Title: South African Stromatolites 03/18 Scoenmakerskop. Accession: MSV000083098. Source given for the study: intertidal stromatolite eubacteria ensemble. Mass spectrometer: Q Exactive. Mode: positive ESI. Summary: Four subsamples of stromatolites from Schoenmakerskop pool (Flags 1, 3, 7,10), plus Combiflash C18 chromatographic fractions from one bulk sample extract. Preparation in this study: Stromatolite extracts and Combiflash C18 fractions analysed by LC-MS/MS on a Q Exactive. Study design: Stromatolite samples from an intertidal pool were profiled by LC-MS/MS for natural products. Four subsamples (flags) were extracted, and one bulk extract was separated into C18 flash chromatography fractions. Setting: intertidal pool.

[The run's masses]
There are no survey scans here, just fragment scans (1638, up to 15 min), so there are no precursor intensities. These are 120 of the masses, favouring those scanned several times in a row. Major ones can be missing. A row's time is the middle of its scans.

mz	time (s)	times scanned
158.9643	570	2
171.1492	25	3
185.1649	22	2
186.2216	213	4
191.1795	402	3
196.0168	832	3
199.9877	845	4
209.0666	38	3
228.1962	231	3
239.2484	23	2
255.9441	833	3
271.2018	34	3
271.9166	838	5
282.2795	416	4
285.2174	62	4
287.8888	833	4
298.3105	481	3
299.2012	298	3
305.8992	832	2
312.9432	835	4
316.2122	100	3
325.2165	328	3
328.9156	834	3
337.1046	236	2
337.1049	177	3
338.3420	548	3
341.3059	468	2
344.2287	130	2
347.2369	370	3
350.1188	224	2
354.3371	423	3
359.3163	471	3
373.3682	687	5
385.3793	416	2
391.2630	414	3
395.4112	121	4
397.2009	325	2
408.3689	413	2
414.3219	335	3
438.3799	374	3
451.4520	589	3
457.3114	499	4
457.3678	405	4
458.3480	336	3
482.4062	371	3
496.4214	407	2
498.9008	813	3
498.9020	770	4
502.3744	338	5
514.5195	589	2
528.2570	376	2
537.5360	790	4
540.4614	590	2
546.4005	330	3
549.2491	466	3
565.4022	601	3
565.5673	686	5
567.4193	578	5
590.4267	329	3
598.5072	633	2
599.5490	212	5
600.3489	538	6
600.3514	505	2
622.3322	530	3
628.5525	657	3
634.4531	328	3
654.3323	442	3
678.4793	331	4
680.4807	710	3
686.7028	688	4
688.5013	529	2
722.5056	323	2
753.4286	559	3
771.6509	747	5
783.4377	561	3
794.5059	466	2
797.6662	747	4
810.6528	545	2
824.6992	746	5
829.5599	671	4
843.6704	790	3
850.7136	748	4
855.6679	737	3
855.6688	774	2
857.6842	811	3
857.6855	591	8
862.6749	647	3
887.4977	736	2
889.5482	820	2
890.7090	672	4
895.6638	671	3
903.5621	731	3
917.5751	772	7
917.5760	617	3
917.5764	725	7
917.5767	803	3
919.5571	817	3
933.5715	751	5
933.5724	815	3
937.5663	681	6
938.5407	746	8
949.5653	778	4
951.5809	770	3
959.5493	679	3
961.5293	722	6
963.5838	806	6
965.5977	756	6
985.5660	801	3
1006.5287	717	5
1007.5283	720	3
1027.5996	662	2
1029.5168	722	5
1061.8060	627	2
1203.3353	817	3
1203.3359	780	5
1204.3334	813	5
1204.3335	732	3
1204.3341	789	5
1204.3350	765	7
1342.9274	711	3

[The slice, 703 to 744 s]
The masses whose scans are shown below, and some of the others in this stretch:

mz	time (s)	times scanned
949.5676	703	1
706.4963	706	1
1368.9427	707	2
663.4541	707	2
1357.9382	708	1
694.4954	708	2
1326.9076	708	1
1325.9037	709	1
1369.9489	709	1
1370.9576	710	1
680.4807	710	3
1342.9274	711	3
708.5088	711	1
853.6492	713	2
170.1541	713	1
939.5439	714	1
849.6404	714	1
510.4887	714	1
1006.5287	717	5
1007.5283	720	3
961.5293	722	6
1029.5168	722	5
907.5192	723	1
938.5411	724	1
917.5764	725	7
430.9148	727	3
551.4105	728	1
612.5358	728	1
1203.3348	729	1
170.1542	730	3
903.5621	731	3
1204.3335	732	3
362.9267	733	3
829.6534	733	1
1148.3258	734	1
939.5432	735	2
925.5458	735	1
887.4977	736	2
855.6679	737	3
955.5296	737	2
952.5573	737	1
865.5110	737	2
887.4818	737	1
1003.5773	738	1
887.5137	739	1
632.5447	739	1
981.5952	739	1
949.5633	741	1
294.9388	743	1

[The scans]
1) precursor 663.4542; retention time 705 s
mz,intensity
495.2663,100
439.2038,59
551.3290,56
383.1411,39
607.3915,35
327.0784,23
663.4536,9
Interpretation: Assigned ions: 607.3915 C38H56O4P+, 551.3290 C34H48O4P+, 495.2663 C30H40O4P+, 439.2038 C26H32O4P+, 383.1411 C22H24O4P+. Putatively Tris(2,4-di-tert-butylphenyl)phosphate (C42H63O4P, [M+H]+): CC(C)(C)c1ccc(OP(=O)(Oc2ccc(C(C)(C)C)cc2C(C)(C)C)Oc2ccc(C(C)(C)C)cc2C(C)(C)C)c(C(C)(C)C)c1

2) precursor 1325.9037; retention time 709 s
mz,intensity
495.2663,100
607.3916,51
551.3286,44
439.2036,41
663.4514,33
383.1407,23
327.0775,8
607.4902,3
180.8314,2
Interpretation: Elutes with scan 1, and together they fit one molecule, C42H63O4P, as [M+H]+ there and [2M+H]+ here. Tentatively Tris(2,4-di-tert-butylphenyl)phosphate, CC(C)(C)c1ccc(OP(=O)(Oc2ccc(C(C)(C)C)cc2C(C)(C)C)Oc2ccc(C(C)(C)C)cc2C(C)(C)C)c(C(C)(C)C)c1 (C42H63O4P, [2M+H]+). This ion alone may not settle the call. (p = 0.63)

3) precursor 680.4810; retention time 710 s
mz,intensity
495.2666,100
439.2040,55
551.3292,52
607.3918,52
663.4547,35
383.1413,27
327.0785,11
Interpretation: Comes out with scan 1, and the two masses fit one molecule, C42H63O4P, as [M+H]+ there and [M+NH4]+ here. Precursor loses NH3 to 663.4547. Fragments: 607.3918 C38H56O4P+, 551.3292 C34H48O4P+, 495.2666 C30H40O4P+, 439.2040 C26H32O4P+. [M+NH4]+ of C42H63O4P, probably Tris(2,4-di-tert-butylphenyl)phosphate, CC(C)(C)c1ccc(OP(=O)(Oc2ccc(C(C)(C)C)cc2C(C)(C)C)Oc2ccc(C(C)(C)C)cc2C(C)(C)C)c(C(C)(C)C)c1. (p = 0.84).
Ranked candidates for C42H63O4P [M+NH4]+:
  Tris(2,4-di-tert-butylphenyl)phosphate, CC(C)(C)c1ccc(OP(=O)(Oc2ccc(C(C)(C)C)cc2C(C)(C)C)Oc2ccc(C(C)(C)C)cc2C(C)(C)C)c(C(C)(C)C)c1: 84%
  other: 16%

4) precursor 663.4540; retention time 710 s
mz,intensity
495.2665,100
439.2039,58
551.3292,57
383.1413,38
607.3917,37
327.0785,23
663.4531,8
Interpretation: Neutral losses: C4H8 (butene) to 607.3917. Putatively Tris(2,4-di-tert-butylphenyl)phosphate (C42H63O4P, [M+H]+): c1(C(C)(C)C)cc(C(C)(C)C)ccc1OP(=O)(Oc1ccc(C(C)(C)C)cc1C(C)(C)C)Oc1ccc(C(C)(C)C)cc1C(C)(C)C Isomers are not excluded.

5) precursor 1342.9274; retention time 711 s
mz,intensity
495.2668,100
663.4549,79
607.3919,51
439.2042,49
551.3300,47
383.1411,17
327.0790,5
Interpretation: Comes out with scan 1, and the two masses fit one molecule, C42H63O4P, as [M+H]+ there and [2M+NH4]+ here. So this ion is probably C84H130NO8P2+.

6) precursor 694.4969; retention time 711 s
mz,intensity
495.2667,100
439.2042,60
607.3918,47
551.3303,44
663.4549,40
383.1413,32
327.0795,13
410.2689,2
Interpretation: Precursor loses CH5N to 663.4549. Formula candidates: C43H69NO4P+, score 0.20. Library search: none.

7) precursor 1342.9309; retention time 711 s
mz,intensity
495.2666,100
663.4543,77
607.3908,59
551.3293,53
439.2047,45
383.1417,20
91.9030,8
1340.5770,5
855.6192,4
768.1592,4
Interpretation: Elutes with scan 1, and together they fit one molecule, C42H63O4P, as [M+H]+ there and [2M+NH4]+ here. The ion is then C84H130NO8P2+.

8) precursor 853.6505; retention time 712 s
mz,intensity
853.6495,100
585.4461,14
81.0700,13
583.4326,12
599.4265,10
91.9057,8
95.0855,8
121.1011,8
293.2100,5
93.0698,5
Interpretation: Low-mass fragments fit 121.1011 C9H13+, 95.0855 C7H11+, 93.0698 C7H9+, 81.0700 C6H9+. No confident formula. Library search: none.

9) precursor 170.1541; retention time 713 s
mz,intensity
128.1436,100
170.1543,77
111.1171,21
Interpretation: Fragments: 128.1436 C8H18N+, 111.1171 C8H15+. Likely formula C10H19NO ([M+H]+, ion C10H20NO+). (p = 0.92)

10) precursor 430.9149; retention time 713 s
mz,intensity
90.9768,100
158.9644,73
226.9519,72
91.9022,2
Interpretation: Likely salt cluster ion. (p = 0.84)

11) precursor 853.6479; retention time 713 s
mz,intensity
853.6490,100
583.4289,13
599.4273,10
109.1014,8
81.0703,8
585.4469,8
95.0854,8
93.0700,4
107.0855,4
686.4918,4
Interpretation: Low-mass fragments fit 109.1014 C8H13+, 107.0855 C8H11+, 95.0854 C7H11+, 93.0700 C7H9+, 81.0703 C6H9+. No confident formula. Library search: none.

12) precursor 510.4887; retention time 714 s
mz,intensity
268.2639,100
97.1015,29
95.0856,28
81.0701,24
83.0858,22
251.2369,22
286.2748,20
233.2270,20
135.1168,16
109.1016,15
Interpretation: Assigned ions: 268.2639 C17H34NO+, 97.1015 C7H13+, 95.0856 C7H11+, 81.0701 C6H9+. Ion formula C32H64NO3+; adduct and structure open. (p = 0.99)

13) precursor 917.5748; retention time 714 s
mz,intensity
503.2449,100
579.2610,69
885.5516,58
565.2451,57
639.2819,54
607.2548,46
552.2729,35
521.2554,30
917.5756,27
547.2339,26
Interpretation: Assigned ions: 885.5516 C55H73N4O6+, 579.2610 C34H35N4O5+. Best ion formula, uncertain: C56H77N4O7+. (p = 0.54).
Ranked candidates for C56H76N4O7 [M+H]+:
  C=Cc1c(C)c2cc3nc(c4c5nc(cc6[nH]c(cc1[nH]2)c(C)c6CC)C(C)=C5C(=O)OC4(OC)C(=O)OC)C(CCC(=O)OCC=C(C)CCCC(C)CCCC(C)CCCC(C)C)C3C: 27%
  C=Cc1c2[nH]c(c1C)C=C1N=C(C(=C(O)C(=O)OC)C3=NC(=CC4=NC(=C2)C(C)=C4CC)C(C)=C3C(=O)OC)C(CCC(=O)OCC=C(C)CCCC(C)CCCC(C)CCCC(C)C)C1C: 4%
  other: 69%

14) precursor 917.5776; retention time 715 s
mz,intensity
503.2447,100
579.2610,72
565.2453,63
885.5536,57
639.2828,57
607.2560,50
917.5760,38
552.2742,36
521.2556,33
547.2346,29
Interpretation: Precursor loses CH4O to 885.5536. Fragment formulas: 579.2610 C34H35N4O5+, 565.2453 C33H33N4O5+. Best ion formula, uncertain: C56H77N4O7+. (p = 0.54).
Ranked candidates for C56H76N4O7 [M+H]+:
  C=Cc1c(C)c2cc3nc(c4c5nc(cc6[nH]c(cc1[nH]2)c(C)c6CC)C(C)=C5C(=O)OC4(OC)C(=O)OC)C(CCC(=O)OCC=C(C)CCCC(C)CCCC(C)CCCC(C)C)C3C: 27%
  C=Cc1c2[nH]c(c1C)C=C1N=C(C(=C(O)C(=O)OC)C3=NC(=CC4=NC(=C2)C(C)=C4CC)C(C)=C3C(=O)OC)C(CCC(=O)OCC=C(C)CCCC(C)CCCC(C)CCCC(C)C)C1C: 4%
  other: 69%

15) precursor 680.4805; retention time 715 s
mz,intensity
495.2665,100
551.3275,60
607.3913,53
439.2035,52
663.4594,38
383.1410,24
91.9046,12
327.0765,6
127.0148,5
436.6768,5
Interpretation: Elutes with scan 1, and the two masses fit one molecule, C42H63O4P, as [M+H]+ there and [M+NH4]+ here. [M+NH4]+ of C42H63O4P, probably Tris(2,4-di-tert-butylphenyl)phosphate, CC(C)(C)c1ccc(OP(=O)(Oc2ccc(C(C)(C)C)cc2C(C)(C)C)Oc2ccc(C(C)(C)C)cc2C(C)(C)C)c(C(C)(C)C)c1. (p = 0.83). Likely class: Organic phosphoric acids and derivatives.
Ranked candidates for C42H63O4P [M+NH4]+:
  Tris(2,4-di-tert-butylphenyl)phosphate, CC(C)(C)c1ccc(OP(=O)(Oc2ccc(C(C)(C)C)cc2C(C)(C)C)Oc2ccc(C(C)(C)C)cc2C(C)(C)C)c(C(C)(C)C)c1: 83%
  other: 17%

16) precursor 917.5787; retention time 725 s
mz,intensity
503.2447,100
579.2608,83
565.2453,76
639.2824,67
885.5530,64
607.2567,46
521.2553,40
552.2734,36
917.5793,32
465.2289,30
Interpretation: Precursor loses CH4O to 885.5530. Peaks explained: 885.5530 C55H73N4O6+, 639.2824 C36H39N4O7+, 607.2567 C35H35N4O6+, 579.2608 C34H35N4O5+, 565.2453 C33H33N4O5+. Best ion formula, uncertain: C56H77N4O7+. (p = 0.54).
Ranked candidates for C56H76N4O7 [M+H]+:
  C=Cc1c(C)c2cc3nc(c4c5nc(cc6[nH]c(cc1[nH]2)c(C)c6CC)C(C)=C5C(=O)OC4(OC)C(=O)OC)C(CCC(=O)OCC=C(C)CCCC(C)CCCC(C)CCCC(C)C)C3C: 27%
  C=Cc1c2[nH]c(c1C)C=C1N=C(C(=C(O)C(=O)OC)C3=NC(=CC4=NC(=C2)C(C)=C4CC)C(C)=C3C(=O)OC)C(CCC(=O)OCC=C(C)CCCC(C)CCCC(C)CCCC(C)C)C1C: 4%
  other: 69%

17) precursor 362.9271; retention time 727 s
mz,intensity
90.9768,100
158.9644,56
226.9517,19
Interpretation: Likely salt cluster ion. (p = 0.80)

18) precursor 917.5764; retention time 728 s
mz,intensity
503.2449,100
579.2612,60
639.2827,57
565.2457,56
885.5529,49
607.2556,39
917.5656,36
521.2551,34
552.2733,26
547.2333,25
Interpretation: Fragments: 885.5529 C55H73N4O6+, 639.2827 C36H39N4O7+, 607.2556 C35H35N4O6+, 579.2612 C34H35N4O5+, 565.2457 C33H33N4O5+, 547.2333 C33H31N4O4+. Best ion formula, uncertain: C56H77N4O7+. (p = 0.54).
Ranked candidates for C56H76N4O7 [M+H]+:
  C=Cc1c(C)c2cc3nc(c4c5nc(cc6[nH]c(cc1[nH]2)c(C)c6CC)C(C)=C5C(=O)OC4(OC)C(=O)OC)C(CCC(=O)OCC=C(C)CCCC(C)CCCC(C)CCCC(C)C)C3C: 27%
  C=Cc1c2[nH]c(c1C)C=C1N=C(C(=C(O)C(=O)OC)C3=NC(=CC4=NC(=C2)C(C)=C4CC)C(C)=C3C(=O)OC)C(CCC(=O)OCC=C(C)CCCC(C)CCCC(C)CCCC(C)C)C1C: 4%
  other: 69%

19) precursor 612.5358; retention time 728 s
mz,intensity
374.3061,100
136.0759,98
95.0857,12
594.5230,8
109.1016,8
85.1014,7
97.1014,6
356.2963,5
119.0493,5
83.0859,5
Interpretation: Assigned product ions: 374.3061 C24H40NO2+, 136.0759 C8H10NO+. Best ion formula, uncertain: C40H70NO3+. (p = 0.70)

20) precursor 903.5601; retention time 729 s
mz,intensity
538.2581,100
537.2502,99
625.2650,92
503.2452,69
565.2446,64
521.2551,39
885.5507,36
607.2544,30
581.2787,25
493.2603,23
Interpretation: Precursor loses H2O to 885.5507. Likely formula C55H74N4O7 ([M+H]+, ion C55H75N4O7+). (p = 0.73).
Ranked candidates for C55H74N4O7 [M+H]+:
  C=Cc1c(C)c2cc3nc(c4c5nc(cc6[nH]c(cc1[nH]2)c(C)c6CC)C(C)=C5C(=O)OC4(O)C(=O)OC)C(CCC(=O)OCC=C(C)CCCC(C)CCCC(C)CCCC(C)C)C3C: 42%
  other: 58%

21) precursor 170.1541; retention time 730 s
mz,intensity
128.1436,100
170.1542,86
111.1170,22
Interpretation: Fragment formulas: 128.1436 C8H18N+, 111.1170 C8H15+. Likely formula C10H19NO ([M+H]+, ion C10H20NO+). (p = 0.92)

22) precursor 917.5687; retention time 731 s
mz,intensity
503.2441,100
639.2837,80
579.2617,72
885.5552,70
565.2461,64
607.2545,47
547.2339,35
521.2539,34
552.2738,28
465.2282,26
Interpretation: No confident formula. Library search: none.

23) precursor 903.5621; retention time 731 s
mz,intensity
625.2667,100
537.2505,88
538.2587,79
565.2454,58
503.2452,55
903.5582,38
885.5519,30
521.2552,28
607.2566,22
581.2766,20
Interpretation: Precursor loses H2O to 885.5519. Fragments: 885.5519 C55H73N4O6+, 625.2667 C35H37N4O7+, 607.2566 C35H35N4O6+, 565.2454 C33H33N4O5+, 538.2587 C34H36NO5+, 537.2505 C32H33N4O4+. Likely formula C55H74N4O7 ([M+H]+, ion C55H75N4O7+). (p = 0.74). Likely class: Tetrapyrroles and derivatives.
Ranked candidates for C55H74N4O7 [M+H]+:
  C=Cc1c(C)c2cc3nc(c4c5nc(cc6[nH]c(cc1[nH]2)c(C)c6CC)C(C)=C5C(=O)OC4(O)C(=O)OC)C(CCC(=O)OCC=C(C)CCCC(C)CCCC(C)CCCC(C)C)C3C: 42%
  other: 58%

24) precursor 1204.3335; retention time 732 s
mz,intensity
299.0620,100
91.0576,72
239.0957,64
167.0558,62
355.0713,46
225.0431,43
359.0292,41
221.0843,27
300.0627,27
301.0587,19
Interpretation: Likely siloxane background ion. (p = 0.95)

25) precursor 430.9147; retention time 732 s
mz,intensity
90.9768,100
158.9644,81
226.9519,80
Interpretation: Likely salt cluster ion. (p = 0.84)

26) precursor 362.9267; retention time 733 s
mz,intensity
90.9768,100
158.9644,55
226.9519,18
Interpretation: Likely salt cluster ion. (p = 0.80)

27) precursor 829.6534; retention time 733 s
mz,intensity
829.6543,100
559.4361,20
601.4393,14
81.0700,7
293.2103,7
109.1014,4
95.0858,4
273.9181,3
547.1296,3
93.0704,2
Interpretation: Low-mass fragments fit 109.1014 C8H13+, 95.0858 C7H11+, 93.0704 C7H9+, 81.0700 C6H9+. No confident formula. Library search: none.

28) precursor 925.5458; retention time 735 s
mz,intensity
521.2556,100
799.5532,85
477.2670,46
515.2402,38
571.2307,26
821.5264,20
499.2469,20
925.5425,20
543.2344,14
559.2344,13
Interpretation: Elutes with scan 20, and together they fit one molecule, C55H74N4O7, as [M+H]+ there and [M+Na]+ here. That would make the ion C55H74N4NaO7+.

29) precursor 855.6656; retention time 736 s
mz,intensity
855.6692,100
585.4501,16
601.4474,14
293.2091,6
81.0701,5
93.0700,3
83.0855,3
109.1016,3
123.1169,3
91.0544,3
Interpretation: Low-mass fragments fit 123.1169 C9H15+, 109.1016 C8H13+, 93.0700 C7H9+, 83.0855 C6H11+, 81.0701 C6H9+. No confident formula. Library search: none.

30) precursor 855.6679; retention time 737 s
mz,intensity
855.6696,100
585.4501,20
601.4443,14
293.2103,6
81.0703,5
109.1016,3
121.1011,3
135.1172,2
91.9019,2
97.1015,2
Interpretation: Best ion formula, uncertain: C51H92NaO8+.

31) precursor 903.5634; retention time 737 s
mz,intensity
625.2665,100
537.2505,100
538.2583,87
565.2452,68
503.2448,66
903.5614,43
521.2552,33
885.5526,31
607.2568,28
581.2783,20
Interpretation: Precursor loses H2O to 885.5526. Fragments: 625.2665 C35H37N4O7+, 565.2452 C33H33N4O5+, 538.2583 C34H36NO5+, 537.2505 C32H33N4O4+. Likely formula C55H74N4O7 ([M+H]+, ion C55H75N4O7+). (p = 0.74).
Ranked candidates for C55H74N4O7 [M+H]+:
  C=Cc1c(C)c2cc3nc(c4c5nc(cc6[nH]c(cc1[nH]2)c(C)c6CC)C(C)=C5C(=O)OC4(O)C(=O)OC)C(CCC(=O)OCC=C(C)CCCC(C)CCCC(C)CCCC(C)C)C3C: 42%
  other: 58%

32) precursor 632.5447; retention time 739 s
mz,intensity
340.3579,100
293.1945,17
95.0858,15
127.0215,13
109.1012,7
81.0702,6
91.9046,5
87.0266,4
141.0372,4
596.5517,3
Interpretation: Low-mass fragments fit 109.1012 C8H13+, 95.0858 C7H11+, 81.0702 C6H9+. Formula candidates: C40H74NO2S+, score 0.67. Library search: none.

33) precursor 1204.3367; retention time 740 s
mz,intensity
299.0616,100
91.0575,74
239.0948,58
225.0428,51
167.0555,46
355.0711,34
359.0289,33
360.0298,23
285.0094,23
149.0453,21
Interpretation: Likely siloxane background ion. (p = 0.95)

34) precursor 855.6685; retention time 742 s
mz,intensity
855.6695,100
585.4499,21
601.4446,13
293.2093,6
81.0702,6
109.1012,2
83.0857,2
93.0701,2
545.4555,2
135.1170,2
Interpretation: Low-mass fragments fit 135.1170 C10H15+, 109.1012 C8H13+, 93.0701 C7H9+, 83.0857 C6H11+, 81.0702 C6H9+. No confident formula. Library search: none.

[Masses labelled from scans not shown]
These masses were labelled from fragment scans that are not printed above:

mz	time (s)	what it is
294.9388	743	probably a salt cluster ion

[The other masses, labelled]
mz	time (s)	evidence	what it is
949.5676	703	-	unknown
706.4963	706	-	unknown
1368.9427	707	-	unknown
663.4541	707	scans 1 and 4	putatively Tris(2,4-di-tert-butylphenyl)phosphate, C42H63O4P [M+H]+, usually a lab contaminant
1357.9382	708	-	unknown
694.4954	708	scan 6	unknown
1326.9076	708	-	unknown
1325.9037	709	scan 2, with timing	probably [2M+H]+ of the molecule that gives 663.4541 (putatively Tris(2,4-di-tert-butylphenyl)phosphate), usually a lab contaminant
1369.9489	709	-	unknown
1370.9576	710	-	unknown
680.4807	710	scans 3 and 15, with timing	probably [M+NH4]+ of the molecule that gives 663.4541 (putatively Tris(2,4-di-tert-butylphenyl)phosphate), usually a lab contaminant
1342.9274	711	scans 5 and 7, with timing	probably [2M+NH4]+ of the molecule that gives 663.4541 (putatively Tris(2,4-di-tert-butylphenyl)phosphate), usually a lab contaminant
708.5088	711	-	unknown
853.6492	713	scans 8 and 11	unknown
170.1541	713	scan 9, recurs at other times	probably C10H19NO [M+H]+ (perhaps background, or a peak's tail)
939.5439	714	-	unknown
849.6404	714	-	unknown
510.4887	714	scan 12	C32H64NO3+
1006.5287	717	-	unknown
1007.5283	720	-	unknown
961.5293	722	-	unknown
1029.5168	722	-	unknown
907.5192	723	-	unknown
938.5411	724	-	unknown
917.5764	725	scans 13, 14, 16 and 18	tentatively C56H77N4O7+
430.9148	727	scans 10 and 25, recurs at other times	probably a salt cluster ion (perhaps background, or a peak's tail)
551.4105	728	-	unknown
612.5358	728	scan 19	tentatively C40H70NO3+
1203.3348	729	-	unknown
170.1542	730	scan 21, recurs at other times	probably C10H19NO [M+H]+ (perhaps background, or a peak's tail)
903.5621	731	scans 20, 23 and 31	probably C55H74N4O7 [M+H]+
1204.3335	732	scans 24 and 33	probably a siloxane background ion
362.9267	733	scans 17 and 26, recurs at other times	probably a salt cluster ion (perhaps background, or a peak's tail)
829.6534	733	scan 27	unknown
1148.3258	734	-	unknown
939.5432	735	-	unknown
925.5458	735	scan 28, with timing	probably [M+Na]+ of the molecule that gives 903.5621 (C55H74N4O7)
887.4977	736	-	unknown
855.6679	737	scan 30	tentatively C51H92NaO8+
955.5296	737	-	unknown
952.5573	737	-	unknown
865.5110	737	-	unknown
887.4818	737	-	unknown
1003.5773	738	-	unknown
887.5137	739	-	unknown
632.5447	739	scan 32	unknown
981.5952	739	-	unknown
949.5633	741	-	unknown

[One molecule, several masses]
- At 707 s, 4 masses probably come from one molecule, putatively Tris(2,4-di-tert-butylphenyl)phosphate (C42H63O4P), usually a lab contaminant: 663.4541 [M+H]+, 680.4807 [M+NH4]+, 1325.9037 [2M+H]+ and 1342.9274 [2M+NH4]+.
- At 731 s, 2 masses probably come from one molecule, C55H74N4O7: 903.5621 [M+H]+ and 925.5458 [M+Na]+.